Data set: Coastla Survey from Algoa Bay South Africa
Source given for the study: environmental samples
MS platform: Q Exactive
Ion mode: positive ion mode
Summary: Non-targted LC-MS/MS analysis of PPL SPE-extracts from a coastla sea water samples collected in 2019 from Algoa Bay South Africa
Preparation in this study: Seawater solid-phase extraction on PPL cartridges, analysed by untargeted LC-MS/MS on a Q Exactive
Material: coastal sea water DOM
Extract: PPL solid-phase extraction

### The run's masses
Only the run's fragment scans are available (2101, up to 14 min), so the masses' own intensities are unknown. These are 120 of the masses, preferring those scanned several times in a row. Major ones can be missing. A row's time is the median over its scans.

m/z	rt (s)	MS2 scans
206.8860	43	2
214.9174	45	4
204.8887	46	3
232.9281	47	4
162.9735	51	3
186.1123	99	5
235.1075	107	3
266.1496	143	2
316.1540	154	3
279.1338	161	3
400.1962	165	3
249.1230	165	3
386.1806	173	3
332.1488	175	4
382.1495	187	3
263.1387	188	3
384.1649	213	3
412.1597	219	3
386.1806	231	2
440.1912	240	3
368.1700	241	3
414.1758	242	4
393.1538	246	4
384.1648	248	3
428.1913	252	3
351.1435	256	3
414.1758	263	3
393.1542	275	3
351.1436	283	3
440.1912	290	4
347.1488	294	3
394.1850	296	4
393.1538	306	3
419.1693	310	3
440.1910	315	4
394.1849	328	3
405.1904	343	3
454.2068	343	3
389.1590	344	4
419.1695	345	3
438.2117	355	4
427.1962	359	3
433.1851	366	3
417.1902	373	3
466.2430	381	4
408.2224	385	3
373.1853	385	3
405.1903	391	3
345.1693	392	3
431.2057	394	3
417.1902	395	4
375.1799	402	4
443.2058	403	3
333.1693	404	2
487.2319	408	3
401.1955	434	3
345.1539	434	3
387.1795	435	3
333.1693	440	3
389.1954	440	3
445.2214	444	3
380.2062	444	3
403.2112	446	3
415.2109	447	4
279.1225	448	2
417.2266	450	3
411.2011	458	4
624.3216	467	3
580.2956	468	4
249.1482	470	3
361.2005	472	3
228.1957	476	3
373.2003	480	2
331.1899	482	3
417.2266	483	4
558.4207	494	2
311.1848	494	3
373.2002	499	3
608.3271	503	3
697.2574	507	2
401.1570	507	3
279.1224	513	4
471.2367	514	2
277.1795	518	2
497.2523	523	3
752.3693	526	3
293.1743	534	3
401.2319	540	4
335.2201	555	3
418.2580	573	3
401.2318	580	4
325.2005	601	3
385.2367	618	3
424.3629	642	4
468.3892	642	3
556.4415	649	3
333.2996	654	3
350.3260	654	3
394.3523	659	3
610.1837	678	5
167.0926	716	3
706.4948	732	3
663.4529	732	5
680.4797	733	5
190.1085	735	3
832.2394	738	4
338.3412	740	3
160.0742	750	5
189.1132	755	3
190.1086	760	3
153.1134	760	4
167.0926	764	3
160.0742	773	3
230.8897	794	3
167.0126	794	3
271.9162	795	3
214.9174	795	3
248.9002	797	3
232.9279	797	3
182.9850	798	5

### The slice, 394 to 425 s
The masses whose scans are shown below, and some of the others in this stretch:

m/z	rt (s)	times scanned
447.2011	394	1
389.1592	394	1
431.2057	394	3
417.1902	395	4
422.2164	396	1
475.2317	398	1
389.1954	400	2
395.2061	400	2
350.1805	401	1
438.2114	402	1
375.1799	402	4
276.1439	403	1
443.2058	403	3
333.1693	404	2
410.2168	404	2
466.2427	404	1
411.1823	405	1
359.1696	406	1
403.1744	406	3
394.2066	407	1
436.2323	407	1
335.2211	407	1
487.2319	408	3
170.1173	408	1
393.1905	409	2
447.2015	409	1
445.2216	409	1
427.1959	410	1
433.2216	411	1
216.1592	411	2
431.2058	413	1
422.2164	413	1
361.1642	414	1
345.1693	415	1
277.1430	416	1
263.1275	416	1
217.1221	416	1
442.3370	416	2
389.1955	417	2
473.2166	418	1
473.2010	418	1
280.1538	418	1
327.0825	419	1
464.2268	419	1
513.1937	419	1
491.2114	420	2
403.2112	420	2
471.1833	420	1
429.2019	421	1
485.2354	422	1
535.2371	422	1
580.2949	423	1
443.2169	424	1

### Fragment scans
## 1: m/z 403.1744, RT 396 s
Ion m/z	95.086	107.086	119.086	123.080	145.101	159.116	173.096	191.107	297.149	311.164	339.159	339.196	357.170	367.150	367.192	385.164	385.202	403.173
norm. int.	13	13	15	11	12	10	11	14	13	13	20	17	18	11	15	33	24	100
C22H27O7+; most likely C22H26O7 as [M+H]+. No structure assigned. This scan alone may not settle the call.
Fragment ions: 95.086: C7H11+; 107.086: C8H11+; 119.086: C9H11+; 123.080: C8H11O+; 145.101: C11H13+; 159.116: C12H15+; 173.096: C12H13O+; 191.107: C12H15O2+; 297.149: C19H21O3+; 311.164: C20H23O3+ (loss of C2H4O4); 339.159: C21H23O4+ (loss of CH2O2 + H2O); 357.170: C21H25O5+ (loss of CH2O2); 403.173: precursor

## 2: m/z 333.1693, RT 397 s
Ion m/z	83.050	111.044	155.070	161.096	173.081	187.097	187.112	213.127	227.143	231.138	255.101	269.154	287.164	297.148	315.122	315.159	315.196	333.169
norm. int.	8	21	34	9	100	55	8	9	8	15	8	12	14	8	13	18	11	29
Composition C19H25O5+; not identified further.
Fragment ions: 83.050: C5H7O+; 111.044: C6H7O2+; 155.070: C8H11O3+; 161.096: C11H13O+; 173.081: C8H13O4+; 187.097: C9H15O4+; 187.112: C13H15O+; 213.127: C15H17O+; 227.143: C16H19O+; 231.138: C15H19O2+; 255.101: C16H15O3+; 269.154: C18H21O2+ (loss of CH2O2 + H2O); 287.164: C18H23O3+ (loss of CH2O2); 297.148: C19H21O3+ (loss of 2 H2O); 315.159: C19H23O4+ (loss of H2O); 333.169: precursor

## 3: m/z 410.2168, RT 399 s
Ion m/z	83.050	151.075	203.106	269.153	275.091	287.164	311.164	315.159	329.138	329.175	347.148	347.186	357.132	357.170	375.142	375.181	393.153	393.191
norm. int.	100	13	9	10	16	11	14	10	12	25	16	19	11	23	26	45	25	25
C21H32NO7+; most likely C21H28O7 as [M+NH4]+. No structure assigned.
Fragment ions: 83.050: C5H7O+; 151.075: C9H11O2+; 203.106: C13H15O2+; 269.153: C18H21O2+; 287.164: C18H23O3+; 311.164: C20H23O3+; 315.159: C19H23O4+; 329.175: C20H25O4+; 347.186: C20H27O5+ (loss of CH5NO2); 357.170: C21H25O5+ (loss of 2 H2O + NH3); 375.181: C21H27O6+ (loss of H2O + NH3); 393.191: C21H29O7+ (loss of NH3)

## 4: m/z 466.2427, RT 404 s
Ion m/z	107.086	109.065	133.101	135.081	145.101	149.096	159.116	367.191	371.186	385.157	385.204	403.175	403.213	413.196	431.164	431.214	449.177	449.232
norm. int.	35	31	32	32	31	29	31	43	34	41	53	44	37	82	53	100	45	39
C24H36NO8+; most likely C24H32O8 as [M+NH4]+. No structure assigned.
Fragment ions: 107.086: C8H11+; 109.065: C7H9O+; 133.101: C10H13+; 135.081: C9H11O+; 145.101: C11H13+; 149.096: C10H13O+; 159.116: C12H15+; 367.191: C23H27O4+; 371.186: C22H27O5+; 403.175: C22H27O7+; 403.213: C23H31O6+ (loss of CH5NO2); 413.196: C24H29O6+ (loss of 2 H2O + NH3)

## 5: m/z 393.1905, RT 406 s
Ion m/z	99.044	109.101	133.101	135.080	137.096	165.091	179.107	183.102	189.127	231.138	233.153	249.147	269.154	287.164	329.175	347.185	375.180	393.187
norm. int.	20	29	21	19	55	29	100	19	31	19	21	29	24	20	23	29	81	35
Appears at about the same time as scan 3, and together they fit one molecule, C21H28O7, as [M+NH4]+ there and [M+H]+ here. The ion is then C21H29O7+.
Fragment ions: 99.044: C5H7O2+; 109.101: C8H13+; 133.101: C10H13+; 135.080: C9H11O+; 137.096: C9H13O+; 165.091: C10H13O2+; 179.107: C11H15O2+; 183.102: C10H15O3+; 189.127: C13H17O+; 231.138: C15H19O2+; 233.153: C15H21O2+; 269.154: C18H21O2+; 287.164: C18H23O3+; 329.175: C20H25O4+ (loss of CH2O2 + H2O); 347.185: C20H27O5+ (loss of CH2O2); 375.180: C21H27O6+ (loss of H2O); 393.187: precursor

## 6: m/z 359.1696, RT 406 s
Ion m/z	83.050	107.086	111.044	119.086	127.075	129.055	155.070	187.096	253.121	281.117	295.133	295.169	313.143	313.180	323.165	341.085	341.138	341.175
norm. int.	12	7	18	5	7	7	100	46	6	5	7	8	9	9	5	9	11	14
Ion formula probably C17H27O8+.
Fragment ions: 83.050: C5H7O+; 107.086: C8H11+; 111.044: C6H7O2+; 119.086: C9H11+; 127.075: C7H11O2+; 129.055: C6H9O3+; 155.070: C8H11O3+; 187.096: C9H15O4+

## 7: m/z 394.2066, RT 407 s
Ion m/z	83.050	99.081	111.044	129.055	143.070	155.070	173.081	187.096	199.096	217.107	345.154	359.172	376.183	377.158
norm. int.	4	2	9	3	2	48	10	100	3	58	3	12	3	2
C17H32NO9+; most likely C17H28O9 as [M+NH4]+. No structure assigned. Likely class: Carboxylic acids and derivatives.
Possible structures for C17H28O9 [M+NH4]+ (probability): 14% COC(=O)CCCCC(=O)OCCOCCOC(=O)CCCCC(=O)O (in silico); 86% something else
Fragment ions: 111.044: C6H7O2+; 155.070: C8H11O3+; 173.081: C8H13O4+; 187.096: C9H15O4+; 217.107: C10H17O5+; 359.172: C17H27O8+ (loss of H2O + NH3)

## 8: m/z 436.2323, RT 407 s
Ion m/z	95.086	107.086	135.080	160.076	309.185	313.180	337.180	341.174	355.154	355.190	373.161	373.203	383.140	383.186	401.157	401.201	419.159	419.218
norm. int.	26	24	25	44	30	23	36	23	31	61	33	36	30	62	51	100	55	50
Composition C23H34NO7+; not identified further.
Fragment ions: 95.086: C7H11+; 107.086: C8H11+; 135.080: C9H11O+; 160.076: C10H10NO+; 309.185: C21H25O2+; 313.180: C20H25O3+; 337.180: C22H25O3+; 355.154: C21H23O5+; 355.190: C22H27O4+; 383.186: C23H27O5+ (loss of 2 H2O + NH3)

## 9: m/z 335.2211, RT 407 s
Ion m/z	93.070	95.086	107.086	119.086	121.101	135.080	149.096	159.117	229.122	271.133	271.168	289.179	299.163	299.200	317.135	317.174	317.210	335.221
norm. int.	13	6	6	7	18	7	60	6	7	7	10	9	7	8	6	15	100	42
C20H31O4+; most likely C20H30O4 as [M+H]+. No structure assigned.

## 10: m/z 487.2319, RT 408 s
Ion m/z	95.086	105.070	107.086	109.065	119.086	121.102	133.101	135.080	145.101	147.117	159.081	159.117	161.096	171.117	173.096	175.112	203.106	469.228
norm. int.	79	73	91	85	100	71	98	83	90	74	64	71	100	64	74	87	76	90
Composition C27H35O8+; not identified further. This scan alone may not settle the call.
Fragment ions: 95.086: C7H11+; 105.070: C8H9+; 107.086: C8H11+; 109.065: C7H9O+; 119.086: C9H11+; 121.102: C9H13+; 133.101: C10H13+; 135.080: C9H11O+; 145.101: C11H13+; 147.117: C11H15+; 159.081: C11H11O+; 159.117: C12H15+; 161.096: C11H13O+; 171.117: C13H15+; 173.096: C12H13O+; 175.112: C12H15O+; 203.106: C13H15O2+

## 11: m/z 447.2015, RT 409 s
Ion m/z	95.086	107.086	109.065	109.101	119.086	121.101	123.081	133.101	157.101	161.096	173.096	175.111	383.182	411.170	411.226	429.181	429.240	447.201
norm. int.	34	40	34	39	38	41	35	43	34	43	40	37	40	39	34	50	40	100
Ion formula probably C24H31O8+.
Fragment ions: 95.086: C7H11+; 107.086: C8H11+; 109.065: C7H9O+; 109.101: C8H13+; 119.086: C9H11+; 121.101: C9H13+; 123.081: C8H11O+; 133.101: C10H13+; 157.101: C12H13+; 161.096: C11H13O+; 173.096: C12H13O+; 175.111: C12H15O+; 447.201: precursor

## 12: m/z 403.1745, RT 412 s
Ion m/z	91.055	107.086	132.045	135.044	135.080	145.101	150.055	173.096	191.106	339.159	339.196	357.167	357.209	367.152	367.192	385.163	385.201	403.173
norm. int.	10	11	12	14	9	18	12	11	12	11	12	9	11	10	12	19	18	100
Ion formula probably C22H27O7+.
Fragment ions: 91.055: C7H7+; 107.086: C8H11+; 135.044: C8H7O2+; 135.080: C9H11O+; 145.101: C11H13+; 173.096: C12H13O+; 191.106: C12H15O2+; 403.173: precursor

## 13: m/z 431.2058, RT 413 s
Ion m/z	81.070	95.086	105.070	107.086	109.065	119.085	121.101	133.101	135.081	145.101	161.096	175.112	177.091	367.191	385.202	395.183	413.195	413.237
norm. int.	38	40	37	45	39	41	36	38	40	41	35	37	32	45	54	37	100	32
Losses from the precursor: CH2O2 to 385.202, CH2O2 + H2O to 367.191. Fragments with one fitting formula: 161.096 C11H13O+, 145.101 C11H13+, 135.081 C9H11O+, 133.101 C10H13+, 121.101 C9H13+, 119.085 C9H11+, 109.065 C7H9O+, 107.086 C8H11+, 105.070 C8H9+, 95.086 C7H11+, 81.070 C6H9+.

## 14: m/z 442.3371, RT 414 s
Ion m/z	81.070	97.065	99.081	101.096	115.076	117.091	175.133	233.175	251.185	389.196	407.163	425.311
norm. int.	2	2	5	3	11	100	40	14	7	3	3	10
[M+NH4]+ of C21H44O8, probably PPG (7), CC(O)COC(C)COC(C)COC(C)COC(C)COC(C)COC(C)CO. Likely class: Organooxygen compounds.
Possible structures for C21H44O8 [M+NH4]+ (probability): 74% PPG (7), CC(O)COC(C)COC(C)COC(C)COC(C)COC(C)COC(C)CO; 4% CC(O)COCC(C)OCC(C)OCC(C)OCC(C)OCC(C)OCC(C)O; 22% something else
Fragment ions: 99.081: C6H11O+; 115.076: C6H11O2+; 117.091: C6H13O2+; 175.133: C9H19O3+; 233.175: C12H25O4+; 251.185: C12H27O5+; 425.311: C21H45O8+ (loss of NH3)

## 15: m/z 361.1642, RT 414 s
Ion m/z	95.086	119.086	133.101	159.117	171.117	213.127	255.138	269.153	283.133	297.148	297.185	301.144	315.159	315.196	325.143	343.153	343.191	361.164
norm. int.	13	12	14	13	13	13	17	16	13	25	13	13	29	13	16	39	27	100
C20H25O6+; most likely C20H24O6 as [M+H]+. No structure assigned.
Fragment ions: 95.086: C7H11+; 119.086: C9H11+; 133.101: C10H13+; 159.117: C12H15+; 171.117: C13H15+; 213.127: C15H17O+; 255.138: C17H19O2+; 269.153: C18H21O2+ (loss of C2H4O4); 283.133: C18H19O3+ (loss of C2H6O3); 297.148: C19H21O3+ (loss of CH2O2 + H2O); 301.144: C18H21O4+ (loss of C2H4O2); 315.159: C19H23O4+ (loss of CH2O2); 325.143: C20H21O4+ (loss of 2 H2O); 361.164: precursor

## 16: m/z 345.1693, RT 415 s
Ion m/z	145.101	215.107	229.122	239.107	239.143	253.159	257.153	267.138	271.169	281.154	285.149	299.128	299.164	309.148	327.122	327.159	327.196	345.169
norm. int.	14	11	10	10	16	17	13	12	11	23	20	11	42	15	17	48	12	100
Composition C20H25O5+; not identified further.
Fragment ions: 145.101: C11H13+; 215.107: C14H15O2+; 229.122: C15H17O2+; 239.107: C16H15O2+; 239.143: C17H19O+; 253.159: C18H21O+ (loss of C2H4O4); 267.138: C18H19O2+ (loss of C2H6O3); 271.169: C18H23O2+ (loss of C2H2O3); 281.154: C19H21O2+ (loss of CH2O2 + H2O); 285.149: C18H21O3+ (loss of C2H4O2); 299.128: C18H19O4+ (loss of C2H6O); 299.164: C19H23O3+ (loss of CH2O2); 309.148: C20H21O3+ (loss of 2 H2O); 327.159: C20H23O4+ (loss of H2O); 345.169: precursor

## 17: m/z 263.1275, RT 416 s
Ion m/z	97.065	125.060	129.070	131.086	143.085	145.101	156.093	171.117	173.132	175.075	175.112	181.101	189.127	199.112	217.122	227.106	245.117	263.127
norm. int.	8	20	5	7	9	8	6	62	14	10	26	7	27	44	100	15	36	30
Composition C15H19O4+; not identified further. Likely class: Prenol lipids.
Fragment ions: 97.065: C6H9O+; 125.060: C7H9O2+; 129.070: C10H9+; 131.086: C10H11+; 143.085: C11H11+; 145.101: C11H13+; 171.117: C13H15+ (loss of C2H4O4); 173.132: C13H17+ (loss of C2H2O4); 175.075: C11H11O2+ (loss of C4H8O2); 175.112: C12H15O+ (loss of C3H4O3); 181.101: C14H13+; 189.127: C13H17O+ (loss of C2H2O3); 199.112: C14H15O+ (loss of CH2O2 + H2O); 217.122: C14H17O2+ (loss of CH2O2); 227.106: C15H15O2+ (loss of 2 H2O); 245.117: C15H17O3+ (loss of H2O); 263.127: precursor

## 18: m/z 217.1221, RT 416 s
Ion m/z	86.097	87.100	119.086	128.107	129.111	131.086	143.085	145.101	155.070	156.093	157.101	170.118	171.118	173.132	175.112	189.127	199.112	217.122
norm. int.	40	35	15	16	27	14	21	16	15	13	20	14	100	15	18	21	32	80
Losses from the precursor: H2O to 199.112, CO to 189.127, CH2O2 to 171.118, C2H4O2 to 157.101. Fragments with one fitting formula: 173.132 C13H17+, 157.101 C12H13+, 145.101 C11H13+, 143.085 C11H11+, 131.086 C10H11+, 119.086 C9H11+, 86.097 C5H12N+.

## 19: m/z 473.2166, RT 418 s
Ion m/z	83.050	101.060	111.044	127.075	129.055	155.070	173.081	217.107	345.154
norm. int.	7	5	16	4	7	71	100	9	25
Ion formula probably C26H33O8+. This scan alone may not settle the call.
Fragment ions: 83.050: C5H7O+; 101.060: C5H9O2+; 111.044: C6H7O2+; 129.055: C6H9O3+; 155.070: C8H11O3+; 173.081: C8H13O4+; 217.107: C10H17O5+; 345.154: C16H25O8+

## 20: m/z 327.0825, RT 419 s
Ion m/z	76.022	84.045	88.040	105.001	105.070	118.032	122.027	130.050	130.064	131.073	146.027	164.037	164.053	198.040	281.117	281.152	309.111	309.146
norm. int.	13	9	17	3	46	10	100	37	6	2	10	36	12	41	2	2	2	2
[M+H]+ of C14H18N2O3S2; best candidate, uncertain: CC(=O)NC(CSC(=S)NCCc1ccccc1)C(=O)O. Likely class: Carboxylic acids and derivatives.
Possible structures for C14H18N2O3S2 [M+H]+ (probability): 64% CC(=O)NC(CSC(=S)NCCc1ccccc1)C(=O)O; 36% something else
Fragment ions: 76.022: C2H6NS+; 84.045: C4H6NO+; 88.040: C3H6NO2+; 105.070: C8H9+; 118.032: C4H8NOS+; 122.027: C3H8NO2S+; 130.050: C5H8NO3+; 130.064: C9H8N+; 146.027: C5H8NO2S+; 164.037: C5H10NO3S+; 164.053: C9H10NS+; 198.040: C9H12NS2+

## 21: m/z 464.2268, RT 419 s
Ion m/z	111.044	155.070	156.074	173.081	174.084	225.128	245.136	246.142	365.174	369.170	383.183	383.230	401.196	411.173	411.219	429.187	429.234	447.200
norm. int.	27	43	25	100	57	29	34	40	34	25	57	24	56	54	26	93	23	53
Losses from the precursor: NH3 to 447.200. Fragments with one fitting formula: 173.081 C8H13O4+, 155.070 C8H11O3+, 111.044 C6H7O2+.

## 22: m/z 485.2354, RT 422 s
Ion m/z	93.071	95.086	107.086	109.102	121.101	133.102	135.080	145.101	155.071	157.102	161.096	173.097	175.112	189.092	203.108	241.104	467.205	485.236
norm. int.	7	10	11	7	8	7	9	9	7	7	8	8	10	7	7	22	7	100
C22H38NaO10+; most likely C22H38O10 as [M+Na]+. No structure assigned. Another ion of the same compound would help confirm this.
Fragment ions: 93.071: C7H9+; 95.086: C7H11+; 107.086: C8H11+; 109.102: C8H13+; 121.101: C9H13+; 133.102: C10H13+; 135.080: C9H11O+; 145.101: C11H13+; 155.071: C8H11O3+; 157.102: C12H13+; 161.096: C11H13O+; 173.097: C12H13O+; 175.112: C12H15O+; 189.092: C12H13O2+; 203.108: C13H15O2+; 485.236: precursor

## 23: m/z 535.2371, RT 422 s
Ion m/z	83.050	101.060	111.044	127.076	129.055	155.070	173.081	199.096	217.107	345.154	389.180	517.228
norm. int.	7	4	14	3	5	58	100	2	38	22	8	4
C24H39O13+; most likely C24H38O13 as [M+H]+. No structure assigned. Likely class: Carboxylic acids and derivatives.
Possible structures for C24H38O13 [M+H]+ (probability): 10% O=C(O)CCCCC(=O)OCCOCCOC(=O)CCCCC(=O)OCCOC(=O)CCCCC(=O)O (in silico); 90% something else
Fragment ions: 83.050: C5H7O+; 111.044: C6H7O2+; 129.055: C6H9O3+; 155.070: C8H11O3+; 173.081: C8H13O4+; 217.107: C10H17O5+; 345.154: C16H25O8+; 389.180: C18H29O9+; 517.228: C24H37O12+ (loss of H2O)

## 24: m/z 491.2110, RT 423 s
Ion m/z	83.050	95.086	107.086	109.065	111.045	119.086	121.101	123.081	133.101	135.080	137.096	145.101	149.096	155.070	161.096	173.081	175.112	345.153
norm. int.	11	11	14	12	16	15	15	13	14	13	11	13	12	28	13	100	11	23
Ion formula probably C22H35O12+. This scan alone may not settle the call.
Possible structures for C22H34O12 [M+H]+ (probability): 12% O=C(O)CCCCC(=O)OCCOC(=O)CCCCC(=O)OCCOC(=O)CCCCC(=O)O (in silico); 88% something else
Fragment ions: 83.050: C5H7O+; 95.086: C7H11+; 107.086: C8H11+; 109.065: C7H9O+; 111.045: C6H7O2+; 119.086: C9H11+; 121.101: C9H13+; 123.081: C8H11O+; 133.101: C10H13+; 135.080: C9H11O+; 137.096: C9H13O+; 145.101: C11H13+; 149.096: C10H13O+; 155.070: C8H11O3+; 161.096: C11H13O+; 173.081: C8H13O4+; 175.112: C12H15O+

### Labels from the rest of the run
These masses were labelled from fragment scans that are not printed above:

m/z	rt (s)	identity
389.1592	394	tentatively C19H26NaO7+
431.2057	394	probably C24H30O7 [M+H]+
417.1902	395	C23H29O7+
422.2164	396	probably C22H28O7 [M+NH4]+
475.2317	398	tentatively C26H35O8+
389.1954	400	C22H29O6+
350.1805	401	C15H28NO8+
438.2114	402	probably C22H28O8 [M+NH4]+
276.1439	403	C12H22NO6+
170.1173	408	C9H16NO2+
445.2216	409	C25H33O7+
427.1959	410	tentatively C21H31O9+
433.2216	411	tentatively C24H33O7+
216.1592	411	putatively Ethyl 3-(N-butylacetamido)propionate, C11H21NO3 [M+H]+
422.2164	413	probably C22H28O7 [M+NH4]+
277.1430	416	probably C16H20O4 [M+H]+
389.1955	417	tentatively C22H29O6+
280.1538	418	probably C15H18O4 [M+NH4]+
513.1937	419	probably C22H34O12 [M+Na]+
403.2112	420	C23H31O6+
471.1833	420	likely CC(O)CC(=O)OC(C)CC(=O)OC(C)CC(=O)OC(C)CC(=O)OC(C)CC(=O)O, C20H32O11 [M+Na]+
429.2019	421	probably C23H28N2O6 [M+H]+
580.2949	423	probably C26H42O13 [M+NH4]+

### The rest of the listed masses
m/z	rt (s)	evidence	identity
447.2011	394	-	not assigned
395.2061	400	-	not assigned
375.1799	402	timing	probably [M+H-H2O]+ of the molecule that gives 410.2168 (C21H28O7)
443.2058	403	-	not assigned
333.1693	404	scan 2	C19H25O5+
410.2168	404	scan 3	probably C21H28O7 [M+NH4]+
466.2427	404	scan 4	probably C24H32O8 [M+NH4]+
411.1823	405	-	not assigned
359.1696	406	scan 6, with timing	probably [M+H-H2O]+ of the molecule that gives 394.2066 (C17H28O9)
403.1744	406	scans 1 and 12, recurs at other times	probably C22H26O7 [M+H]+ (perhaps background, or a peak's tail)
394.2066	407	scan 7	probably C17H28O9 [M+NH4]+
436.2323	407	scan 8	C23H34NO7+
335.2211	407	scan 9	probably C20H30O4 [M+H]+
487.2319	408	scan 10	probably C27H35O8+
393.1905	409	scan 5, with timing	probably [M+H]+ of the molecule that gives 410.2168 (C21H28O7)
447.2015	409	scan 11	tentatively C24H31O8+
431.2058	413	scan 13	not assigned
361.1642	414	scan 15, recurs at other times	probably C20H24O6 [M+H]+ (perhaps background, or a peak's tail)
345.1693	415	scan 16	C20H25O5+
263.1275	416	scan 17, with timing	probably [M+H]+ of the molecule that gives 280.1538 (C15H18O4)
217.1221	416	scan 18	not assigned
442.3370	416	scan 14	likely PPG (7), C21H44O8 [M+NH4]+, usually a lab contaminant
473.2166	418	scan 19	tentatively C26H33O8+
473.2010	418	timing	probably [M+H-H2O]+ of the molecule that gives 513.1937 (C22H34O12)
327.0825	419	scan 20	tentatively CC(=O)NC(CSC(=S)NCCc1ccccc1)C(=O)O, C14H18N2O3S2 [M+H]+
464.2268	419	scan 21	not assigned
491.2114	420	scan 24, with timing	probably [M+H]+ of the molecule that gives 513.1937 (C22H34O12)
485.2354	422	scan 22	probably C22H38O10 [M+Na]+
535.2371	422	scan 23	probably C24H38O13 [M+H]+
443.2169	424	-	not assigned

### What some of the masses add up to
- At 404 s, 3 masses probably come from one molecule, C21H28O7: 410.2168 [M+NH4]+, 393.1905 [M+H]+ and 375.1799 [M+H-H2O]+.
- At 407 s, 2 masses probably come from one molecule, C17H28O9: 394.2066 [M+NH4]+ and 359.1696 [M+H-H2O]+.
- At 418 s, 2 masses probably come from one molecule, C15H18O4: 280.1538 [M+NH4]+ and 263.1275 [M+H]+.
- At 419 s, 3 masses probably come from one molecule, C22H34O12: 513.1937 [M+Na]+, 491.2114 [M+H]+ and 473.2010 [M+H-H2O]+.